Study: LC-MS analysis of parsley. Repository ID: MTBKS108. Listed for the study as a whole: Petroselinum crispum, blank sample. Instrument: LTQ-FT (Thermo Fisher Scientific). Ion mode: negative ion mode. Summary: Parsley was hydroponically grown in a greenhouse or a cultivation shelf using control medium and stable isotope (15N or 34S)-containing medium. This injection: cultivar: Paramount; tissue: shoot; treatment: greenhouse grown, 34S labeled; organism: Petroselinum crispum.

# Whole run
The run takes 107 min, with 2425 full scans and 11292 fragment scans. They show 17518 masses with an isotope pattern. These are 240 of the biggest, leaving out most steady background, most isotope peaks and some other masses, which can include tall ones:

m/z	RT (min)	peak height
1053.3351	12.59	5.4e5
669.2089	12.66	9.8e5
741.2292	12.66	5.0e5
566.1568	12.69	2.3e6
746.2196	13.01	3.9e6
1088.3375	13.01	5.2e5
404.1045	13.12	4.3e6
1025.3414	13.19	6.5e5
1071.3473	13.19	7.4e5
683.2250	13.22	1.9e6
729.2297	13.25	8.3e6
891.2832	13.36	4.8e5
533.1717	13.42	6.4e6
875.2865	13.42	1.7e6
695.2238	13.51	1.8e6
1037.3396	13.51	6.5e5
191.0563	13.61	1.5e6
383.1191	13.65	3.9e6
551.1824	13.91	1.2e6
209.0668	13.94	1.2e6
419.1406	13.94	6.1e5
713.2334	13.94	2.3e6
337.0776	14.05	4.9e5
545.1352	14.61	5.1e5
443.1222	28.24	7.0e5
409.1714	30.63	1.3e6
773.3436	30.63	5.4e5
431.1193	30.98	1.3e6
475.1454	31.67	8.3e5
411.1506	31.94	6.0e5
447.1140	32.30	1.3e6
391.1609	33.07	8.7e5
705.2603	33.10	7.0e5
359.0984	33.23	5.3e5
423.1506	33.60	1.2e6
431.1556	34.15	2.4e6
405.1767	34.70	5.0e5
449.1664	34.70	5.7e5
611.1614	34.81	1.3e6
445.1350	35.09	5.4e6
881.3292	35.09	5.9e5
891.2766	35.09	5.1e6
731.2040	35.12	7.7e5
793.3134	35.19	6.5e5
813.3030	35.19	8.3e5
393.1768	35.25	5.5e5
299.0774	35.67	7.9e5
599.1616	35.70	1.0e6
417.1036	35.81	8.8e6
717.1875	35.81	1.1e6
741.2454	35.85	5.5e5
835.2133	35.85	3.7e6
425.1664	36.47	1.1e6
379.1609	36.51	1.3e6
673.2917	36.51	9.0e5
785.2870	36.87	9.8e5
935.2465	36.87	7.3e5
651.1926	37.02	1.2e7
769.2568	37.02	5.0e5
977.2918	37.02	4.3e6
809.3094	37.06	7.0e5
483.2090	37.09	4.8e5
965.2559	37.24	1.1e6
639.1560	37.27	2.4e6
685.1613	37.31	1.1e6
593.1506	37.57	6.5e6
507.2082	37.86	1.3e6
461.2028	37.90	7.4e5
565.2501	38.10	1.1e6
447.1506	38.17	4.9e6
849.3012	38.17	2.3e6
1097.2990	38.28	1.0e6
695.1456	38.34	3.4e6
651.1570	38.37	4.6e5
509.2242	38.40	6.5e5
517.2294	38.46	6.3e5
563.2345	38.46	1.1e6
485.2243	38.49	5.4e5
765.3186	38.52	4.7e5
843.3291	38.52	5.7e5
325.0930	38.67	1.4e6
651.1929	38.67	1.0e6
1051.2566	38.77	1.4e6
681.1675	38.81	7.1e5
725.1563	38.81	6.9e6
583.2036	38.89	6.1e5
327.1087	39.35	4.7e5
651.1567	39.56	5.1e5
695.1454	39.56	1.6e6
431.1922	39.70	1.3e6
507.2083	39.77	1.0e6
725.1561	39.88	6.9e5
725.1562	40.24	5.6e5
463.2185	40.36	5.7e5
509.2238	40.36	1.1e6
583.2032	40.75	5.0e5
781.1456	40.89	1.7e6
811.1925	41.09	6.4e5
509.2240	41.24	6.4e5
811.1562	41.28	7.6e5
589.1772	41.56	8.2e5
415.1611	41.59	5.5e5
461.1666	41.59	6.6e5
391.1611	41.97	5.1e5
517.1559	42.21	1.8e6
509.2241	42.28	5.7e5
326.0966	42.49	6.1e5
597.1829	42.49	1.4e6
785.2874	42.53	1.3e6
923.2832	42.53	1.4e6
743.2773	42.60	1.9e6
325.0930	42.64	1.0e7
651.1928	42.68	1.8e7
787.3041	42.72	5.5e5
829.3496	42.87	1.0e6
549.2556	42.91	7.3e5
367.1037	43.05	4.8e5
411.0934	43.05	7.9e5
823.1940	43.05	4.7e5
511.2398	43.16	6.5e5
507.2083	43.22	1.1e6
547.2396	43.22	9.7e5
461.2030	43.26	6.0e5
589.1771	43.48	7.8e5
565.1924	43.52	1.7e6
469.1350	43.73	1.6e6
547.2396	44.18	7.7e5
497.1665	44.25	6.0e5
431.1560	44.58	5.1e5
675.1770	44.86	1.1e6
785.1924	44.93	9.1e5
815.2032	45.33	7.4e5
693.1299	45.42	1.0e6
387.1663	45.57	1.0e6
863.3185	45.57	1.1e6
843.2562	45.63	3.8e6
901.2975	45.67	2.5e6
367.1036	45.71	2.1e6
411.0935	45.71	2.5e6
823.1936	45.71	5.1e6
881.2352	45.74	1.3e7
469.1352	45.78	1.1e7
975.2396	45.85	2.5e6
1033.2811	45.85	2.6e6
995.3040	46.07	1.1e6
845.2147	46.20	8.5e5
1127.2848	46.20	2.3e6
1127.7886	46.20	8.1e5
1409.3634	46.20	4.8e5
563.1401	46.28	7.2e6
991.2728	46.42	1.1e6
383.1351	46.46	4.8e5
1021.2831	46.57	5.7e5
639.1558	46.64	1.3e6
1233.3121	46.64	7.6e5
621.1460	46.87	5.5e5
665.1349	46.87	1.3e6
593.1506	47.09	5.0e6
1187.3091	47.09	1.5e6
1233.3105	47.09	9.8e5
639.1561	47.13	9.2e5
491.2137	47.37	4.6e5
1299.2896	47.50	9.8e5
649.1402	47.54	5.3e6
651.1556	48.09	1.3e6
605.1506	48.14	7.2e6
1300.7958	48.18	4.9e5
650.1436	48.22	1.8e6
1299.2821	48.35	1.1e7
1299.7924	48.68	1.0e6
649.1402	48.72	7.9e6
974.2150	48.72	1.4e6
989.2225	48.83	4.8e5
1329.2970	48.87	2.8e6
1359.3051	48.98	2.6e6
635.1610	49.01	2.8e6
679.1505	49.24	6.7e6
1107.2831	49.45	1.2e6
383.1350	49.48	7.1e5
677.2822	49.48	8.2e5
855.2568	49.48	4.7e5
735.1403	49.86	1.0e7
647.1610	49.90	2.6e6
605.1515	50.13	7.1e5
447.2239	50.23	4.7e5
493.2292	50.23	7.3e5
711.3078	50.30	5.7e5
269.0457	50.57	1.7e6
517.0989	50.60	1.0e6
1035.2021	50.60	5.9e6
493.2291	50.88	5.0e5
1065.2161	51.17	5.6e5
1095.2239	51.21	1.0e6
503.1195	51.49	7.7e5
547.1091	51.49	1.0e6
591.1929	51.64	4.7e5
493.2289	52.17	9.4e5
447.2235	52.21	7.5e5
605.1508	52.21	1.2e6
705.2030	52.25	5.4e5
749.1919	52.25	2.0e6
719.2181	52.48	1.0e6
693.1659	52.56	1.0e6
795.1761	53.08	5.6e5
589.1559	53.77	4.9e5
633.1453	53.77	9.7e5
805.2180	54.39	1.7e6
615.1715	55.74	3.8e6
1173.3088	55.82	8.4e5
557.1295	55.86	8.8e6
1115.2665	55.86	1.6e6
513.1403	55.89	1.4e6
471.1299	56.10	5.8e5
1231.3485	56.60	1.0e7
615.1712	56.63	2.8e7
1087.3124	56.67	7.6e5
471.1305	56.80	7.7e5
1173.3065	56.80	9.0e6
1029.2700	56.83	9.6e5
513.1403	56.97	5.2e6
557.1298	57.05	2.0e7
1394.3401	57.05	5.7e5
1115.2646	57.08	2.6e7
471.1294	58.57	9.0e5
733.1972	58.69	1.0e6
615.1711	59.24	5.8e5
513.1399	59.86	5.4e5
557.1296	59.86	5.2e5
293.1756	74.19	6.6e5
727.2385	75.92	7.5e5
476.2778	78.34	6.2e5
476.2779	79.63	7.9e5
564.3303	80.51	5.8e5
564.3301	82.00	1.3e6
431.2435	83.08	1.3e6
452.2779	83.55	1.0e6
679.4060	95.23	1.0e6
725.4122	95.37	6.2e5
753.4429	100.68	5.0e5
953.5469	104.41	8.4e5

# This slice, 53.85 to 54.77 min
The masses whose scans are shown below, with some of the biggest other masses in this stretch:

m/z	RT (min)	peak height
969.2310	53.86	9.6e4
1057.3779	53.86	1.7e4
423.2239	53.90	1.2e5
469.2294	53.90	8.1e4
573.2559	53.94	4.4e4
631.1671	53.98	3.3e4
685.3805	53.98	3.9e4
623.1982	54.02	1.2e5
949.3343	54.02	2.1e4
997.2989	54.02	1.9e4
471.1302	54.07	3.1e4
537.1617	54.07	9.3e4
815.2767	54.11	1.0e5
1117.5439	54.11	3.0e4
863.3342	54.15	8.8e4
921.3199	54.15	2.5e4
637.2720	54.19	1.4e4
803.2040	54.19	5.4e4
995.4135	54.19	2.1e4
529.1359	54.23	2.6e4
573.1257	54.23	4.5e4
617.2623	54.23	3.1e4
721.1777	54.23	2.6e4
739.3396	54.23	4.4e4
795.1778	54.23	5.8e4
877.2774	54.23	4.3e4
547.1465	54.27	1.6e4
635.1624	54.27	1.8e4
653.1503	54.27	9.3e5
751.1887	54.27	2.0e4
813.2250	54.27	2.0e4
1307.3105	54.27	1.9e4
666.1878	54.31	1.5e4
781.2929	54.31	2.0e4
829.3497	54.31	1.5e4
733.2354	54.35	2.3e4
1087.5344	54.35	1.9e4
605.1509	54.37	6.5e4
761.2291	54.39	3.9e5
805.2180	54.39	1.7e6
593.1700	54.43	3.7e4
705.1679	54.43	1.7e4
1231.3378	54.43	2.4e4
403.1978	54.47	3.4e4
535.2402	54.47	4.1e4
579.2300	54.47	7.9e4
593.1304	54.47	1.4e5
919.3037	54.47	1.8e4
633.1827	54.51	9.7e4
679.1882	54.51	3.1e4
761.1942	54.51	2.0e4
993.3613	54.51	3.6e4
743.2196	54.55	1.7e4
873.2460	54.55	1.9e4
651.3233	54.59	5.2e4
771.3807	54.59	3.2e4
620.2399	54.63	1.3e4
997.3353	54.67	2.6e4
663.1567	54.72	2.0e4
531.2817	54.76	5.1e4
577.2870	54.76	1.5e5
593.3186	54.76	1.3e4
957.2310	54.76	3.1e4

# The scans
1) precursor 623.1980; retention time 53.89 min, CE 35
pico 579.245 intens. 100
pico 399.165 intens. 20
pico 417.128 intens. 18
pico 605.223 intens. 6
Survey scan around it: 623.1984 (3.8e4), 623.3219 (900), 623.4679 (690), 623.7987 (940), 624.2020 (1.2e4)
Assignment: Ion formula probably C29H35O15-. A better scan would help confirm this. Much of the strong signal is not assigned to this ion.

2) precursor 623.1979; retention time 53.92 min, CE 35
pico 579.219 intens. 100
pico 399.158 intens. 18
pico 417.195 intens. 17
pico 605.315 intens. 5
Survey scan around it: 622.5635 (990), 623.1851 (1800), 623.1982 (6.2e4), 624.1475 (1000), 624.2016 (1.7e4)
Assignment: Ion formula probably C29H35O15-. A better scan would help confirm this. Much of the strong signal is not assigned to this ion.

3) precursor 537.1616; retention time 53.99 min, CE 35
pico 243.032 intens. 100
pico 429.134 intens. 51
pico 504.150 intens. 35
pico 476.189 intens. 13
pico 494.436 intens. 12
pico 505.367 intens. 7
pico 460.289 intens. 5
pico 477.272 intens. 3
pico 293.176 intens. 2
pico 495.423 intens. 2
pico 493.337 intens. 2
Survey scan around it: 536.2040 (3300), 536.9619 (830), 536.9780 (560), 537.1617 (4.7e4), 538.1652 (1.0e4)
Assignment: Not annotated.

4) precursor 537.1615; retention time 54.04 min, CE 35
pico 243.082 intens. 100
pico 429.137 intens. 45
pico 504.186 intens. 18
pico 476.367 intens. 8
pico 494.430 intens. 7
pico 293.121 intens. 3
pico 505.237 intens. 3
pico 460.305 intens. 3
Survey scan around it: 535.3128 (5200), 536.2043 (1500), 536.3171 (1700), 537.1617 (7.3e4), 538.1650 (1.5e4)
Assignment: Ranked ion formulas (unconfirmed): C26H33O8S2- 0.16.

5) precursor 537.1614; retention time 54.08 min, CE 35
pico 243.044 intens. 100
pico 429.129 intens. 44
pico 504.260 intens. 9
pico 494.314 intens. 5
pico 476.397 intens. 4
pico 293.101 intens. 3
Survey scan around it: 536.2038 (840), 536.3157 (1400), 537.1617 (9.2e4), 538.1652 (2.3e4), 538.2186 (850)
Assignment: Ion formula probably C25H29O13-. A better scan would help confirm this.
Structure candidates for C25H30O13 [M-H]-, most likely first: O=C(OCc1ccccc1)c1c(O)cccc1OC1OC(CO)C(O)C(O)C1OC1OCC(O)(CO)C1O (7%); O=C(OCc1ccccc1)c1ccc(OC2OC(COC3OCC(O)C(O)C3O)C(O)C(O)C2O)cc1O (5%); none of these (88%)

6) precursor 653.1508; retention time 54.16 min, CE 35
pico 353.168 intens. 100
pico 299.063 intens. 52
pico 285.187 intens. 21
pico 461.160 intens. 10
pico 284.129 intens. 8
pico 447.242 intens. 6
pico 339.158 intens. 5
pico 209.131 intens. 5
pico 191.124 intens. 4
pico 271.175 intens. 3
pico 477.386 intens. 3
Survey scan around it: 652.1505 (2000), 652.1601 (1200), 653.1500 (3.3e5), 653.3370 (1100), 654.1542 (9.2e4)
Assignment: Ion formula probably C32H28F3N4O4S2-. A better scan would help confirm this.

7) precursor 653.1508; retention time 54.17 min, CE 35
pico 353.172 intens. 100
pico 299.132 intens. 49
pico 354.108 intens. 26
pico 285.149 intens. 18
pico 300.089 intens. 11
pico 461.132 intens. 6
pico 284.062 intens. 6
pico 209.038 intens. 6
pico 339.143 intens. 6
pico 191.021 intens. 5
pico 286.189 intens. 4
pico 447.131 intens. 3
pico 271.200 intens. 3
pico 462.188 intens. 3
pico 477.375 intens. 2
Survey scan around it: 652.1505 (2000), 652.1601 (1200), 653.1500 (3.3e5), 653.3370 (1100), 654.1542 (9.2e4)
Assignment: Ion formula probably C32H28F3N4O4S2-. A better scan would help confirm this.

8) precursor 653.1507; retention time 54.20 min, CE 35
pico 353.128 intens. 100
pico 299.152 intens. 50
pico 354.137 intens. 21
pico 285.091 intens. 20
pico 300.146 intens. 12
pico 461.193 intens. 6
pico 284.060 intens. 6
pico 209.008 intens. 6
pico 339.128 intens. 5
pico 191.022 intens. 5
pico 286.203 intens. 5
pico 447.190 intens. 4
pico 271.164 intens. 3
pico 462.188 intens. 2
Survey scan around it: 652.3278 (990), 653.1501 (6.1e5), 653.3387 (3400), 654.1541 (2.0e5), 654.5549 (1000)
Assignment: Ion formula probably C32H28F3N4O4S2-. A better scan would help confirm this.
Structure candidates for C32H29F3N4O4S2 [M-H]-, most likely first: CCCCc1nn(-c2ccccc2C(F)(F)F)c(=O)n1Cc1ccc(-c2ccccc2S(=O)(=O)NC(=O)c2ccc(C)s2)cc1 (11%); CCCCc1nn(-c2ccccc2C(F)(F)F)c(=O)n1Cc1ccc(-c2ccccc2S(=O)(=O)NC(=O)c2sccc2C)cc1 (7%); none of these (82%)

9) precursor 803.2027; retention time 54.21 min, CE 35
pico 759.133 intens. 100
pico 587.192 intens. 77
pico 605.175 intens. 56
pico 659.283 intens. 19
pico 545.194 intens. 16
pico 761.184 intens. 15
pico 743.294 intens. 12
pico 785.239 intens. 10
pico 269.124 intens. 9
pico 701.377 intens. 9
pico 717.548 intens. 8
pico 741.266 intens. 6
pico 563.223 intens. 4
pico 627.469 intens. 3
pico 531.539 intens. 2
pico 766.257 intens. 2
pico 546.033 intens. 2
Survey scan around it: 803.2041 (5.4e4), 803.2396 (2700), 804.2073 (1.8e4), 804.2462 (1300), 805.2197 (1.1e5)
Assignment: Ion formula probably C37H39O20-.

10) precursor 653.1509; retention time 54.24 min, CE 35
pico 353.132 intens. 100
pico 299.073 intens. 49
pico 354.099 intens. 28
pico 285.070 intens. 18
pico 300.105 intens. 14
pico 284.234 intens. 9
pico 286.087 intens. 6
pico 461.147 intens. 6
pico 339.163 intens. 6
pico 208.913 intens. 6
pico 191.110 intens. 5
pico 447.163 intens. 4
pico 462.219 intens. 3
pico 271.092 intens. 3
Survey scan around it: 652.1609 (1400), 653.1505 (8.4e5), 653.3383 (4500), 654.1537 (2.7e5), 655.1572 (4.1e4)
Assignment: Ion formula probably C32H28F3N4O4S2-. A better scan would help confirm this.
Structure candidates for C32H29F3N4O4S2 [M-H]-, most likely first: CCCCc1nn(-c2ccccc2C(F)(F)F)c(=O)n1Cc1ccc(-c2ccccc2S(=O)(=O)NC(=O)c2ccc(C)s2)cc1 (11%); CCCCc1nn(-c2ccccc2C(F)(F)F)c(=O)n1Cc1ccc(-c2ccccc2S(=O)(=O)NC(=O)c2sccc2C)cc1 (7%); none of these (82%)

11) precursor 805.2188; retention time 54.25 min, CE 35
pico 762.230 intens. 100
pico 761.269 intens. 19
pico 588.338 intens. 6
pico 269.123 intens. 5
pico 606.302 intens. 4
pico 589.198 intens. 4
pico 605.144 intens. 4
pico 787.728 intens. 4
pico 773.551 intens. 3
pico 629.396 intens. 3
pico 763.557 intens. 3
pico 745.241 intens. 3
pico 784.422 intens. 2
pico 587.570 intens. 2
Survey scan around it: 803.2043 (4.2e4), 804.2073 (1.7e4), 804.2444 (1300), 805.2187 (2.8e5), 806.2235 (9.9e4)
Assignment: Ion formula probably C37H41O20-. A better scan would help confirm this. Much of the strong signal is not assigned to this ion.

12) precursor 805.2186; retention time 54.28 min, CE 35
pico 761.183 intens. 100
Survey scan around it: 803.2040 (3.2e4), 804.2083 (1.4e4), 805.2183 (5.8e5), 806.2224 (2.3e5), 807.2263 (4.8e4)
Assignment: Ion formula probably C37H41O20-. A better scan would help confirm this. Much of the strong signal is not assigned to this ion.

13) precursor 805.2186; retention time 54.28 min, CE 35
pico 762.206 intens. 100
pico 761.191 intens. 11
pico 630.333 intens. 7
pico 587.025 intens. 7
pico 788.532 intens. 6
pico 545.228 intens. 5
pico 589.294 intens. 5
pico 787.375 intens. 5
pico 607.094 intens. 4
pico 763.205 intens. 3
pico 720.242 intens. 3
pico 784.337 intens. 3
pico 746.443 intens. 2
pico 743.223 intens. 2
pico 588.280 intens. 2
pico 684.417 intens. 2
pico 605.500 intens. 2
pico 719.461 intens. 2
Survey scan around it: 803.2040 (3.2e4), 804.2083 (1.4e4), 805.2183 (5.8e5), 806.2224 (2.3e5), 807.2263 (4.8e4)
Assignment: Ion formula probably C37H41O20-. A better scan would help confirm this.

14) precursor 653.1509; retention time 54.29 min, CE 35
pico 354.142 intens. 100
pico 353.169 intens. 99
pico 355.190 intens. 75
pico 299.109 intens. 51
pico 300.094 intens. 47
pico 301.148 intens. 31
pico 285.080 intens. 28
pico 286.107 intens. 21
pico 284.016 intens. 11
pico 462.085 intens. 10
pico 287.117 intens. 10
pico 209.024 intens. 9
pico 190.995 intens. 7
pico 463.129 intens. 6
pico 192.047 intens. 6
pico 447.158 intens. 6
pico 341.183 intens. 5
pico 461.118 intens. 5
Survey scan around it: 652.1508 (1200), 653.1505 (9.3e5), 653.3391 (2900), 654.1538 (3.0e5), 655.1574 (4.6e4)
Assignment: Ion formula probably C32H28F3N4O4S2-. A better scan would help confirm this.
Structure candidates for C32H29F3N4O4S2 [M-H]-, most likely first: CCCCc1nn(-c2ccccc2C(F)(F)F)c(=O)n1Cc1ccc(-c2ccccc2S(=O)(=O)NC(=O)c2ccc(C)s2)cc1 (11%); CCCCc1nn(-c2ccccc2C(F)(F)F)c(=O)n1Cc1ccc(-c2ccccc2S(=O)(=O)NC(=O)c2sccc2C)cc1 (7%); none of these (82%)
Peak formulas, by exact mass: 300.094 C19H11FN3-

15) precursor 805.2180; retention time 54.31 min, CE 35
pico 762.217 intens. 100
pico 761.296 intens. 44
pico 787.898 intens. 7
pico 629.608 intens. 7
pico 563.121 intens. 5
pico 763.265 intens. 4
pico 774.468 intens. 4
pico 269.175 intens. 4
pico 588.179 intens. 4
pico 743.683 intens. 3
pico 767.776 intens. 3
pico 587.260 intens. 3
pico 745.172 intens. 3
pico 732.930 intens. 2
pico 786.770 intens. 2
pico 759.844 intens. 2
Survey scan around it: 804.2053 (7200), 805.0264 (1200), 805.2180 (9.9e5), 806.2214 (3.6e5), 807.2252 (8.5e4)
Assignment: Ion formula probably C37H41O20-. A better scan would help confirm this. Much of the strong signal is not assigned to this ion.

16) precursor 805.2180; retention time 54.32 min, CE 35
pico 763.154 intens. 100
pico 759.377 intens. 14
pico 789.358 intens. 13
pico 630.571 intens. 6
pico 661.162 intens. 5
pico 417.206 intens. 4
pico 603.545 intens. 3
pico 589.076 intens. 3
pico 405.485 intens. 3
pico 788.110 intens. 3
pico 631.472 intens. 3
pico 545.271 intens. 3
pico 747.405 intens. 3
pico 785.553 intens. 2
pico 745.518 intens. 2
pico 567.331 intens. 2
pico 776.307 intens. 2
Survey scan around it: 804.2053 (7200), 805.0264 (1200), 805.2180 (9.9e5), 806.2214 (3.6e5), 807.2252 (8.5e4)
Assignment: Ion formula probably C37H41O20-. A better scan would help confirm this. Much of the strong signal is not assigned to this ion.

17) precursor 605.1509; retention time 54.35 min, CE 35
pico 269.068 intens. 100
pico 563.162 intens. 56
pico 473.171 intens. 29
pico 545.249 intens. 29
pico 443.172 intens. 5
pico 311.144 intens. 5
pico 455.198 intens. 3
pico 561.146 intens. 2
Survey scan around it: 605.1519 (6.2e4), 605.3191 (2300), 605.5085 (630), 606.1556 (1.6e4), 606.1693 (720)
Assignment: Ion formula C28H29O15-; adduct and structure open. A better scan would help confirm this. Much of the strong signal is not assigned to this ion.

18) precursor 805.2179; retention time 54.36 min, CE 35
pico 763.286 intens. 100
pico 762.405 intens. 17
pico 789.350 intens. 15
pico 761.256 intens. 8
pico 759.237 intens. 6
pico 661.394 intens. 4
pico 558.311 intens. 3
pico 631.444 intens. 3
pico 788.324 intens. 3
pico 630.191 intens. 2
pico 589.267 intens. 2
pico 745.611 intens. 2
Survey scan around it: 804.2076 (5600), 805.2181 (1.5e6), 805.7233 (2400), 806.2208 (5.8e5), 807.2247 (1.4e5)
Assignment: Ion formula probably C37H41O20-. A better scan would help confirm this. Much of the strong signal is not assigned to this ion.

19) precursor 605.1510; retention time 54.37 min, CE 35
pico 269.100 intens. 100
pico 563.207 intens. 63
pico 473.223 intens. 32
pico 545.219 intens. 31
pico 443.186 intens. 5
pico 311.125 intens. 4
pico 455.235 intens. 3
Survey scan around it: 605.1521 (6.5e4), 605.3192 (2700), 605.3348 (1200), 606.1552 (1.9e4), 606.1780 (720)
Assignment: Ion formula C28H29O15-; adduct and structure open. A better scan would help confirm this. Much of the strong signal is not assigned to this ion.

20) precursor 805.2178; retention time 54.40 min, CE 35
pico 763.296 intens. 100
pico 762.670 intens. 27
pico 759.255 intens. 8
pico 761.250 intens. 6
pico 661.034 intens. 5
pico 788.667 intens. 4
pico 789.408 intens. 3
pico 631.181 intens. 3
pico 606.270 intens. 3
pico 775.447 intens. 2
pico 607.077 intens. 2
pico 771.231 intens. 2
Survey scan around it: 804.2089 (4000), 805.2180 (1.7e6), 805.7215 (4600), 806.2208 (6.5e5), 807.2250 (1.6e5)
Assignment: Ion formula probably C37H41O20-. A better scan would help confirm this. Much of the strong signal is not assigned to this ion.

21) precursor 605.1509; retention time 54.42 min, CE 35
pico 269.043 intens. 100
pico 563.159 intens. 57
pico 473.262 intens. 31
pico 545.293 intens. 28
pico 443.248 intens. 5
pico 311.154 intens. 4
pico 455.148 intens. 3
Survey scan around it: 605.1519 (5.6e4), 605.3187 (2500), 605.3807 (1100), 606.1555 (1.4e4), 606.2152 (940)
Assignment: Ion formula C28H29O15-; adduct and structure open. A better scan would help confirm this. Much of the strong signal is not assigned to this ion.

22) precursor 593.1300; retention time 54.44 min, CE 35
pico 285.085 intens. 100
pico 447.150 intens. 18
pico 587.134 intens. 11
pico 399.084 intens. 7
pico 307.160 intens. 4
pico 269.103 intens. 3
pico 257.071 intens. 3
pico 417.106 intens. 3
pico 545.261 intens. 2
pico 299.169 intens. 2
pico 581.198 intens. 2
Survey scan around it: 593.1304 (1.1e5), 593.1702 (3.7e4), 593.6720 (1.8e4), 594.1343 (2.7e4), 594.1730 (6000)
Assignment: Ranked ion formulas (unconfirmed): C22H31N2O13P2- 0.44.

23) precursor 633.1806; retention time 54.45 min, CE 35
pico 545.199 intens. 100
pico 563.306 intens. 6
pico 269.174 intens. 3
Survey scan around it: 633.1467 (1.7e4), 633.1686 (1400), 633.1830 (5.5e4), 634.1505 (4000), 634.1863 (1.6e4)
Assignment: Ion formula probably C30H33O15-. A better scan would help confirm this.

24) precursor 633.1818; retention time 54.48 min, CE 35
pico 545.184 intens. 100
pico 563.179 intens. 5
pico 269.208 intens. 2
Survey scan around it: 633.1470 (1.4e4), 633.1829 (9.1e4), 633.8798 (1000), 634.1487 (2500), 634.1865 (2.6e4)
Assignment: Ion formula probably C30H33O15-. A better scan would help confirm this.

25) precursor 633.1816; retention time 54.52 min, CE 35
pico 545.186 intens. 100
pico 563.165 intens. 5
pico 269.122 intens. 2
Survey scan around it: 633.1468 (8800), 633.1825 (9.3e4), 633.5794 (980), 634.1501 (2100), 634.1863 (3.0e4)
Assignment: Ion formula probably C30H33O15-. A better scan would help confirm this.

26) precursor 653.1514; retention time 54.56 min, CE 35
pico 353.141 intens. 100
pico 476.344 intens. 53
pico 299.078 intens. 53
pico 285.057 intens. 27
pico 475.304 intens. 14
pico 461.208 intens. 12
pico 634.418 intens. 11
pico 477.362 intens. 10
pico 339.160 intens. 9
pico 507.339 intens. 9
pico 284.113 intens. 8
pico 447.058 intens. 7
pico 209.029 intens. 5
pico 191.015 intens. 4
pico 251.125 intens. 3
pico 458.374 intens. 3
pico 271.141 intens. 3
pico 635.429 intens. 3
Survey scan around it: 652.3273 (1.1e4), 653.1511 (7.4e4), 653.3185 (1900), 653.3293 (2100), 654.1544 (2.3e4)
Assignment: Ion formula probably C32H29O15-.

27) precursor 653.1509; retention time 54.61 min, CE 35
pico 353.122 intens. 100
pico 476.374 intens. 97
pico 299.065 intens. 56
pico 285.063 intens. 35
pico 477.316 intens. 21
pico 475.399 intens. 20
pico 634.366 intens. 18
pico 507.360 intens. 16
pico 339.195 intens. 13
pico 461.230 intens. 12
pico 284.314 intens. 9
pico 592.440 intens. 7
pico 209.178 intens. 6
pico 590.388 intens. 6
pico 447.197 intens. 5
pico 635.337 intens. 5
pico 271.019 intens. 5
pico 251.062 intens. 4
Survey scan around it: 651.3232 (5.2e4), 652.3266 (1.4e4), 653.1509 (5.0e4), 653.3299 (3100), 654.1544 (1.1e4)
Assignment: Ion formula probably C32H29O15-. A better scan would help confirm this. Much of the strong signal is not assigned to this ion.

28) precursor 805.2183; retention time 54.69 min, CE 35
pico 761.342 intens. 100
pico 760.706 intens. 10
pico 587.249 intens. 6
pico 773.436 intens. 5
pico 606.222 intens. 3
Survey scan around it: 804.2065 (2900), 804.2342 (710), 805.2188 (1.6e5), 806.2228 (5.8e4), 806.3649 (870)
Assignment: Ion formula probably C37H41O20-. A better scan would help confirm this. Much of the strong signal is not assigned to this ion.

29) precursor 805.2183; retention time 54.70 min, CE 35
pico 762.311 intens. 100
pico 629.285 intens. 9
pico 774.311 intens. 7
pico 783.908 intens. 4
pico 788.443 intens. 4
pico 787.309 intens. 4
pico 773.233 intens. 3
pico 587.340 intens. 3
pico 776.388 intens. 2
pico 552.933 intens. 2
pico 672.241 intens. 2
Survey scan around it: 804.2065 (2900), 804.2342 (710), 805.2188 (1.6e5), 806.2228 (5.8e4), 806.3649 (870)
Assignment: Ion formula probably C37H41O20-. A better scan would help confirm this. Much of the strong signal is not assigned to this ion.

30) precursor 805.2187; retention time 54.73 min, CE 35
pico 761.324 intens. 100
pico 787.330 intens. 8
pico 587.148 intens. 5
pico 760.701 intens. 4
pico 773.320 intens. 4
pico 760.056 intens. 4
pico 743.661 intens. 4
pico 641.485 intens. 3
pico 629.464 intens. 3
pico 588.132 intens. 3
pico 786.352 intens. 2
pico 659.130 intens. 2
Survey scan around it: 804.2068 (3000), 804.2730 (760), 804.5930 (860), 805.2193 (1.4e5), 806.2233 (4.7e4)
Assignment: Ion formula probably C37H41O20-. A better scan would help confirm this. Much of the strong signal is not assigned to this ion.

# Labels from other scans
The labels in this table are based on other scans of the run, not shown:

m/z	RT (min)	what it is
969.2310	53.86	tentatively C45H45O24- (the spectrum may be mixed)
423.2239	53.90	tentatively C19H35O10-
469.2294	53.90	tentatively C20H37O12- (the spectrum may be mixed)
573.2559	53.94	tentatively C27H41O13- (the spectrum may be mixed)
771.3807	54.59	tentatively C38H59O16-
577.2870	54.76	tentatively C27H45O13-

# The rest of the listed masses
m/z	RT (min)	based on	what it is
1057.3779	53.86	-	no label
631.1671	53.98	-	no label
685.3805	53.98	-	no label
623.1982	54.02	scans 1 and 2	tentatively C29H35O15- (the spectrum may be mixed)
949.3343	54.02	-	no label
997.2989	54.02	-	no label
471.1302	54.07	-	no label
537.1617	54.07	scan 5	tentatively C25H29O13-
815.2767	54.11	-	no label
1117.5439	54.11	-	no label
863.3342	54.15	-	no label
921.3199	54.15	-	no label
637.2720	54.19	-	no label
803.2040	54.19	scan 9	tentatively C37H39O20-
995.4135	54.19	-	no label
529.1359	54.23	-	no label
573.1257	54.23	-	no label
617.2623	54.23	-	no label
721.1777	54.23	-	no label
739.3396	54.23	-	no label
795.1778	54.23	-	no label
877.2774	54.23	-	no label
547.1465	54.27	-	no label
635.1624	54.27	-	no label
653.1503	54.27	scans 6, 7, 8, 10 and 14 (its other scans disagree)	tentatively C32H28F3N4O4S2-
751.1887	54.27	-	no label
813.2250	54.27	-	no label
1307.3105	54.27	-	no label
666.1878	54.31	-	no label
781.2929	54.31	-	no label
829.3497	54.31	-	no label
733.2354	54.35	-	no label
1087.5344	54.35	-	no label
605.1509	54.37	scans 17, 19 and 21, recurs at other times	probably C28H29O15- (the spectrum may be mixed) (perhaps background, or a peak's tail)
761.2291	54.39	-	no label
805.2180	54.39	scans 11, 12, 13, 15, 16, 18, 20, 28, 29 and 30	tentatively C37H41O20- (the spectrum may be mixed)
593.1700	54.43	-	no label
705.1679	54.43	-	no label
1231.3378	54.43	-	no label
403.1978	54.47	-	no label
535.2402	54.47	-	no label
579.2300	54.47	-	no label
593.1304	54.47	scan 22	no label
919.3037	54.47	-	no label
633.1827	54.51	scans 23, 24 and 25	tentatively C30H33O15-
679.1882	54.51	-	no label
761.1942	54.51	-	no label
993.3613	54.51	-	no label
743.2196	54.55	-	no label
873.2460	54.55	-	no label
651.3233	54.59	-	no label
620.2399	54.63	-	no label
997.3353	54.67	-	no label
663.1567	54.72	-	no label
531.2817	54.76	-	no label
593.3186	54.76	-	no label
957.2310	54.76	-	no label